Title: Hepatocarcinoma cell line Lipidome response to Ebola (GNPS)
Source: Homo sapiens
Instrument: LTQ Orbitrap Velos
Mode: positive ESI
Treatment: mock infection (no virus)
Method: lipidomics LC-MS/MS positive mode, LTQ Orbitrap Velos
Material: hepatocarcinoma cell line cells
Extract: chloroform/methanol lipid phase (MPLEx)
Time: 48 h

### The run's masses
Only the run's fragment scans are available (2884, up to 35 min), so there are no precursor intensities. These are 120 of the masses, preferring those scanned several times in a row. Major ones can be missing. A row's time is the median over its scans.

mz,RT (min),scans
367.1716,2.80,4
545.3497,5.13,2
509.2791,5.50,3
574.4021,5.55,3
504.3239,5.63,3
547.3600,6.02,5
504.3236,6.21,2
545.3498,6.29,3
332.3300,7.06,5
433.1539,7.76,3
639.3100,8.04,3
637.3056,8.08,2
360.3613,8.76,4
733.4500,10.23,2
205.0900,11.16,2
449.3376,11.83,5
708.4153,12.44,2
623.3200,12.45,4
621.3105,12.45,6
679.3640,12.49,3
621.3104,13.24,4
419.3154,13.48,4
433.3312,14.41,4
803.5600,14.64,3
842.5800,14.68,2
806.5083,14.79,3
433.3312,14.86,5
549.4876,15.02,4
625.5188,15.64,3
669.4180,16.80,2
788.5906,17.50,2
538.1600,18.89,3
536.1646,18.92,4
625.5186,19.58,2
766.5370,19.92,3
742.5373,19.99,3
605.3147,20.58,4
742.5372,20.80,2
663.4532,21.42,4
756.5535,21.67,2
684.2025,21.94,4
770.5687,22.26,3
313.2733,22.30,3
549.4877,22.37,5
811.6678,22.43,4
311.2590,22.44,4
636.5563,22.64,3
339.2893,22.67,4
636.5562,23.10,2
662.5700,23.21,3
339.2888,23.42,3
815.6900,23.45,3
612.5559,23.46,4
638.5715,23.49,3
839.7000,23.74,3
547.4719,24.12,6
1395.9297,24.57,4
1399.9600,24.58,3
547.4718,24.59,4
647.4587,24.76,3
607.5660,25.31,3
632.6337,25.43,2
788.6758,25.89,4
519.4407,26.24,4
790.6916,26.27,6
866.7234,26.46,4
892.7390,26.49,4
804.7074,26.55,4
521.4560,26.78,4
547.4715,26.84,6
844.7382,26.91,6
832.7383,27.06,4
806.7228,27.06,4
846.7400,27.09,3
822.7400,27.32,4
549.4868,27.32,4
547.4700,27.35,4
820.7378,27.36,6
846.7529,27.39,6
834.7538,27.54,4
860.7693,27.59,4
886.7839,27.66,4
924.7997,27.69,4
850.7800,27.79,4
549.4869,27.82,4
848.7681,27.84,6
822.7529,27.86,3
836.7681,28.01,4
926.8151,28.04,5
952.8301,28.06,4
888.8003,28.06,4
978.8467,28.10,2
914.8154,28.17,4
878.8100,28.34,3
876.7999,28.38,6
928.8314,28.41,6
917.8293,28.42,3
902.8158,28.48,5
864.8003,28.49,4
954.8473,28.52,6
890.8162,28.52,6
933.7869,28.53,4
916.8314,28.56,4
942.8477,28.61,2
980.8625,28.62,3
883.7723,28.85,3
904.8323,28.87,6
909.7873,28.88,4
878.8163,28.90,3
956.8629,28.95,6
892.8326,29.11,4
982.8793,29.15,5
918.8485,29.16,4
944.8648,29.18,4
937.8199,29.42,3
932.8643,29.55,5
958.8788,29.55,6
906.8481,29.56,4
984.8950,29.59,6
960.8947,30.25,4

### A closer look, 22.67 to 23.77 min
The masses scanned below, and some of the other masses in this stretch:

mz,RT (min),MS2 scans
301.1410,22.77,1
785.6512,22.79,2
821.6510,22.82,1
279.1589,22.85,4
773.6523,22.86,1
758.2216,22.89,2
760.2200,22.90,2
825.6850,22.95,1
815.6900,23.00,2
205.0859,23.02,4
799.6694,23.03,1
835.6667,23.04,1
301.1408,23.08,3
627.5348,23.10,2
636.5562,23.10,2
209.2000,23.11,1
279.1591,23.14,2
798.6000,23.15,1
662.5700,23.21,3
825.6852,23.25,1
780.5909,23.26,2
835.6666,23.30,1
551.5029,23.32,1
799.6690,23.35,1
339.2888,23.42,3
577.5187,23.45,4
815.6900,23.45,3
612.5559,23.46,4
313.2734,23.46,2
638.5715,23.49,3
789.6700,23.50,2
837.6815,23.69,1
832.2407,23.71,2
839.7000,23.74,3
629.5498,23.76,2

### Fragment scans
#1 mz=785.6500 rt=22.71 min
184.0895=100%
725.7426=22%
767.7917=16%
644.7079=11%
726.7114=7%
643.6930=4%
Likely the lipid SM 40:2;O2 (C45H89N2O6P, [M+H]+). (p = 0.79)

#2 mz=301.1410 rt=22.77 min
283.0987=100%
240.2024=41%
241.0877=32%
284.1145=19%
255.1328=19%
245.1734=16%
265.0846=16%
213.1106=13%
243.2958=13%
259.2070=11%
Composition C16H22NaO4+; not identified further. Another ion of the same compound would help confirm this. Much of the strong signal is not assigned to this ion.

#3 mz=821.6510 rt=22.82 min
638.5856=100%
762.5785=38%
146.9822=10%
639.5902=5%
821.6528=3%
C46H91N2NaO6P+; most likely C46H91N2O6P as [M+Na]+. No structure assigned. (p = 0.99). Class: Sphingolipids.
Annotated peaks:
146.9822 C2H5NaO4P+
762.5785 C43H82NNaO6P+
821.6528 C46H91N2NaO6P+ (precursor)

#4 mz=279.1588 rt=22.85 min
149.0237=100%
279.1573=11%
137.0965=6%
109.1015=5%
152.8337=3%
[M+H]+ of C16H22O4; a weak lead is Dibutyl phthalate, CCCCOC(=O)c1ccccc1C(=O)OCCCC or something close to it. (p = 0.51). Class: Benzene and substituted derivatives.
Annotated peaks:
109.1015 C8H13+
137.0965 C9H13O+
149.0237 C8H5O3+
279.1573 C16H23O4+ (precursor)

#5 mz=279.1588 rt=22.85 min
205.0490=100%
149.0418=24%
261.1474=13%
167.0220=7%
Composition C16H23O4+; not identified further. This scan alone may not settle the call. Much of the strong signal is not assigned to this ion.

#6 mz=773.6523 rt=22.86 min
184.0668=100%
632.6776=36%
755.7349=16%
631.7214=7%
Ion formula probably C44H90N2O6P+. Much of the strong signal is not assigned to this ion.

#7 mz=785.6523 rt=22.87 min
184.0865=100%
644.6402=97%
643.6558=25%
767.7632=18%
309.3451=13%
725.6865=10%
Likely the lipid PE-Cer 43:2;O2 (C45H89N2O6P, [M+H]+). (p = 0.72)

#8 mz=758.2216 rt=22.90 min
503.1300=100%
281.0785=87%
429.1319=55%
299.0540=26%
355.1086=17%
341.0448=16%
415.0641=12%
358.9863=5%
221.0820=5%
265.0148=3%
Reads as siloxane background ion. This scan alone may not settle the call. (p = 0.93)

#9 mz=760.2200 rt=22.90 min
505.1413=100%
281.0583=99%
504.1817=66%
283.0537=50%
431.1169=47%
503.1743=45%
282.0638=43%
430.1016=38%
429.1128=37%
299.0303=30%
Reads as siloxane background ion. This scan alone may not settle the call. (p = 0.93)

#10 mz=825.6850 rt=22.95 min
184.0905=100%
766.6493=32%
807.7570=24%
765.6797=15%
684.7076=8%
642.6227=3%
Ion formula probably C48H94N2O6P+. This scan alone may not settle the call. Much of the strong signal is not assigned to this ion.

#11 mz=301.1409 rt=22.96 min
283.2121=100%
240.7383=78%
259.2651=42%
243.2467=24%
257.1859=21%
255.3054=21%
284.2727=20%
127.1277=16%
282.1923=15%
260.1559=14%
Composition C16H22NaO4+; not identified further. Another ion of the same compound would help confirm this. Much of the strong signal is not assigned to this ion.

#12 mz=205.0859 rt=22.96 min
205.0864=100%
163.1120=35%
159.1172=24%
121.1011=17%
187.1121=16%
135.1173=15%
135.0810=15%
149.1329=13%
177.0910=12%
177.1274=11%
Ion formula probably C12H13O3+. This scan alone may not settle the call.

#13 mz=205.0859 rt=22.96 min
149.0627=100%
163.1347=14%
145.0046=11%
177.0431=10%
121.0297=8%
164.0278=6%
Ion formula probably C12H13O3+. This scan alone may not settle the call. Much of the strong signal is not assigned to this ion.

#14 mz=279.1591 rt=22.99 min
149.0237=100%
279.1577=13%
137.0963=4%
C16H23O4+; most likely C16H22O4 as [M+H]+. No structure assigned. (p = 0.76). Class: Benzene and substituted derivatives. This scan alone may not settle the call.
Possible structures for C16H22O4 [M+H]+ (probability):
Dibutyl phthalate, CCCCOC(=O)c1ccccc1C(=O)OCCCC: 0.29
Octyl hydrogen phthalate, CCCCCCCCOC(=O)c1ccccc1C(=O)O: 0.06
Diisobutyl phthalate, CC(C)COC(=O)c1ccccc1C(=O)OCC(C)C: 0.05
Butyl isobutyl phthalate, CCCCOC(=O)c1ccccc1C(=O)OCC(C)C: 0.03
not listed: 0.57
Annotated peaks:
137.0963 C9H13O+
149.0237 C8H5O3+
279.1577 C16H23O4+ (precursor)

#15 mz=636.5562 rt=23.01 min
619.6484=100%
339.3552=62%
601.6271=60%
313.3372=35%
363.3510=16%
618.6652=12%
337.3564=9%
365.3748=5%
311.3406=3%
Ion formula probably C39H74NO5+. This scan alone may not settle the call. Much of the strong signal is not assigned to this ion.

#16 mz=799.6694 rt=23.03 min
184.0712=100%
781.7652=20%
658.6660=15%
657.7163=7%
Ion formula probably C46H92N2O6P+.

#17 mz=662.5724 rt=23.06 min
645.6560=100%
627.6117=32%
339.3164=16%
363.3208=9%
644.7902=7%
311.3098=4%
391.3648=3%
Ion formula probably C41H76NO5+. This scan alone may not settle the call. Much of the strong signal is not assigned to this ion.

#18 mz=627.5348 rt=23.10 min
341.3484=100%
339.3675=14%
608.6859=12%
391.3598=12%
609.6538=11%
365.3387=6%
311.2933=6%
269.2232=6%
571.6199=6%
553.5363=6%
Ion formula probably C41H71O4+. Much of the strong signal is not assigned to this ion.

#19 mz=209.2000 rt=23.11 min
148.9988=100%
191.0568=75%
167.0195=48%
Reads as siloxane background ion. This scan alone may not settle the call. (p = 0.80)

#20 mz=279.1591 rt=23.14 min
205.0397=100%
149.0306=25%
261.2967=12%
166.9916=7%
Composition C16H23O4+; not identified further. This scan alone may not settle the call. Much of the strong signal is not assigned to this ion.

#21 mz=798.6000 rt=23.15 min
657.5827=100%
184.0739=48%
Composition C45H85NO8P+; not identified further. (p = 0.99). Class: Glycerophospholipids.
Annotated peaks:
184.0739 C5H15NO4P+
657.5827 C43H77O4+

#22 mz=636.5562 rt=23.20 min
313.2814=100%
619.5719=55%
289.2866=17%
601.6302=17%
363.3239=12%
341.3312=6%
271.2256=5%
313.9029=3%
Ion formula probably C39H74NO5+. Much of the strong signal is not assigned to this ion.

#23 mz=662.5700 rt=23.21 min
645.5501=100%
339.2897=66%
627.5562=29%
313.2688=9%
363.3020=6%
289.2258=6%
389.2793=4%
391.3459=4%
Ion formula probably C41H76NO5+.

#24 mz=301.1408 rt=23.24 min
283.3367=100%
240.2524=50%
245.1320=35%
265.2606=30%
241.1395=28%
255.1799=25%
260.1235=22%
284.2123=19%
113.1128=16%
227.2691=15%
Composition C16H22NaO4+; not identified further. Another ion of the same compound would help confirm this. Much of the strong signal is not assigned to this ion.

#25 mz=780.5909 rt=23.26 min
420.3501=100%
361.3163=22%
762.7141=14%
Composition C45H83NO7P+; not identified further. This scan alone may not settle the call.

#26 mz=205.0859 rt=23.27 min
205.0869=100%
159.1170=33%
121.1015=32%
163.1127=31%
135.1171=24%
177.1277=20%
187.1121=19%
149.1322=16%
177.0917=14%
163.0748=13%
Composition C12H13O3+; not identified further. This scan alone may not settle the call.

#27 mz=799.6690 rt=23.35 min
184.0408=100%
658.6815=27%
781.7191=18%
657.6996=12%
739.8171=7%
C46H92N2O6P+; most likely C46H91N2O6P as [M+H]+. No structure assigned. This scan alone may not settle the call. (p = 0.78)

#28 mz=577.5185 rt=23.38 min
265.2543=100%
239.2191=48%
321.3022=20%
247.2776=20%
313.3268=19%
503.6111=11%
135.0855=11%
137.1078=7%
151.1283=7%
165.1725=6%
Ion formula probably C37H69O4+.

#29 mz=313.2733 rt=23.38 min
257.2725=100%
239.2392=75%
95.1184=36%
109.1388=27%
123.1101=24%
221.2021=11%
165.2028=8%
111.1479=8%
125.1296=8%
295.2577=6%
Ion formula probably C19H37O3+. This scan alone may not settle the call. Much of the strong signal is not assigned to this ion.

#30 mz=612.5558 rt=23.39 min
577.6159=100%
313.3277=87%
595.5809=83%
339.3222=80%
Ion formula probably C37H74NO5+. Much of the strong signal is not assigned to this ion.

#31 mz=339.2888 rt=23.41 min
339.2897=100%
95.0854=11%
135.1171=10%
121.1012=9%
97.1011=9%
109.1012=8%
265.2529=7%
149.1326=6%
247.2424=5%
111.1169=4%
Composition C21H39O3+; not identified further. (p = 1.00).
Annotated peaks:
95.0854 C7H11+
97.1011 C7H13+
109.1012 C8H13+
111.1169 C8H15+
121.1012 C9H13+
135.1171 C10H15+
149.1326 C11H17+
247.2424 C18H31+
265.2529 C18H33O+
339.2897 C21H39O3+ (precursor)

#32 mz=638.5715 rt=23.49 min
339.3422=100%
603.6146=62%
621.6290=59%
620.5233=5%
Composition C39H76NO5+; not identified further. This scan alone may not settle the call. Much of the strong signal is not assigned to this ion.

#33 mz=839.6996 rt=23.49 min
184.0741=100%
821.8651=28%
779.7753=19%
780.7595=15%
[M+H]+ of SM 44:3;O2, C49H95N2O6P (rule-based lipid annotation). Sum composition; the individual chains are not resolved.
Annotated peaks:
184.0741 C5H15NO4P+

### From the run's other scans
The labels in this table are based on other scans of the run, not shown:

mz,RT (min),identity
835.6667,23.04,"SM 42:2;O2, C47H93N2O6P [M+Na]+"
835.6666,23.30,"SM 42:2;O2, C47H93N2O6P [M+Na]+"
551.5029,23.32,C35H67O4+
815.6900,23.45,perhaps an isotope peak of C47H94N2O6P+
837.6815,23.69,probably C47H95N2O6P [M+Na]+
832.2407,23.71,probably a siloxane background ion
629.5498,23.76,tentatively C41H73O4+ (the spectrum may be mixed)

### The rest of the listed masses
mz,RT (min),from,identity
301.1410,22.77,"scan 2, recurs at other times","probably C16H22NaO4+ (the spectrum may be mixed) (perhaps background, or a peak's tail)"
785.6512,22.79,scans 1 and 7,"likely SM 40:2;O2, C45H89N2O6P [M+H]+"
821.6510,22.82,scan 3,probably C46H91N2O6P [M+Na]+
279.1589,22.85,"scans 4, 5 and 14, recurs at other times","tentatively Dibutyl phthalate or an isomer, C16H22O4 [M+H]+, usually a lab contaminant (perhaps background, or a peak's tail)"
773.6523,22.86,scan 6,tentatively C44H90N2O6P+ (the spectrum may be mixed)
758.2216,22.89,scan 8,probably a siloxane background ion
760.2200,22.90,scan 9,probably a siloxane background ion
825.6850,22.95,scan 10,tentatively C48H94N2O6P+ (the spectrum may be mixed)
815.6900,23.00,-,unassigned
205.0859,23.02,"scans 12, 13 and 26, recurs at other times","tentatively C12H13O3+ (perhaps background, or a peak's tail)"
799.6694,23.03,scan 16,tentatively C46H92N2O6P+
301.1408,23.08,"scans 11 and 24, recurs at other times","probably C16H22NaO4+ (the spectrum may be mixed) (perhaps background, or a peak's tail)"
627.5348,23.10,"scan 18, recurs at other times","tentatively C41H71O4+ (the spectrum may be mixed) (perhaps background, or a peak's tail)"
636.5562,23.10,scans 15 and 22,tentatively C39H74NO5+ (the spectrum may be mixed)
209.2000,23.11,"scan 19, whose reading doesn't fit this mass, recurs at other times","unassigned (perhaps background, or a peak's tail)"
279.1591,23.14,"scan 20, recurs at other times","probably C16H23O4+ (the spectrum may be mixed) (perhaps background, or a peak's tail)"
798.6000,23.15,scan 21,C45H85NO8P+
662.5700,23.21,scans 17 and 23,tentatively C41H76NO5+ (the spectrum may be mixed)
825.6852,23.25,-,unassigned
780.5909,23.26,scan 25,probably C45H83NO7P+
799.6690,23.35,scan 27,probably C46H91N2O6P [M+H]+
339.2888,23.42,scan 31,C21H39O3+
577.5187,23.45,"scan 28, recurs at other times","tentatively C37H69O4+ (perhaps background, or a peak's tail)"
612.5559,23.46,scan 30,tentatively C37H74NO5+ (the spectrum may be mixed)
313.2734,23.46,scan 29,tentatively C19H37O3+ (the spectrum may be mixed)
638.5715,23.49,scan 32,probably C39H76NO5+ (the spectrum may be mixed)
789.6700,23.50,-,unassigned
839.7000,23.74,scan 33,"SM 44:3;O2, C49H95N2O6P [M+H]+"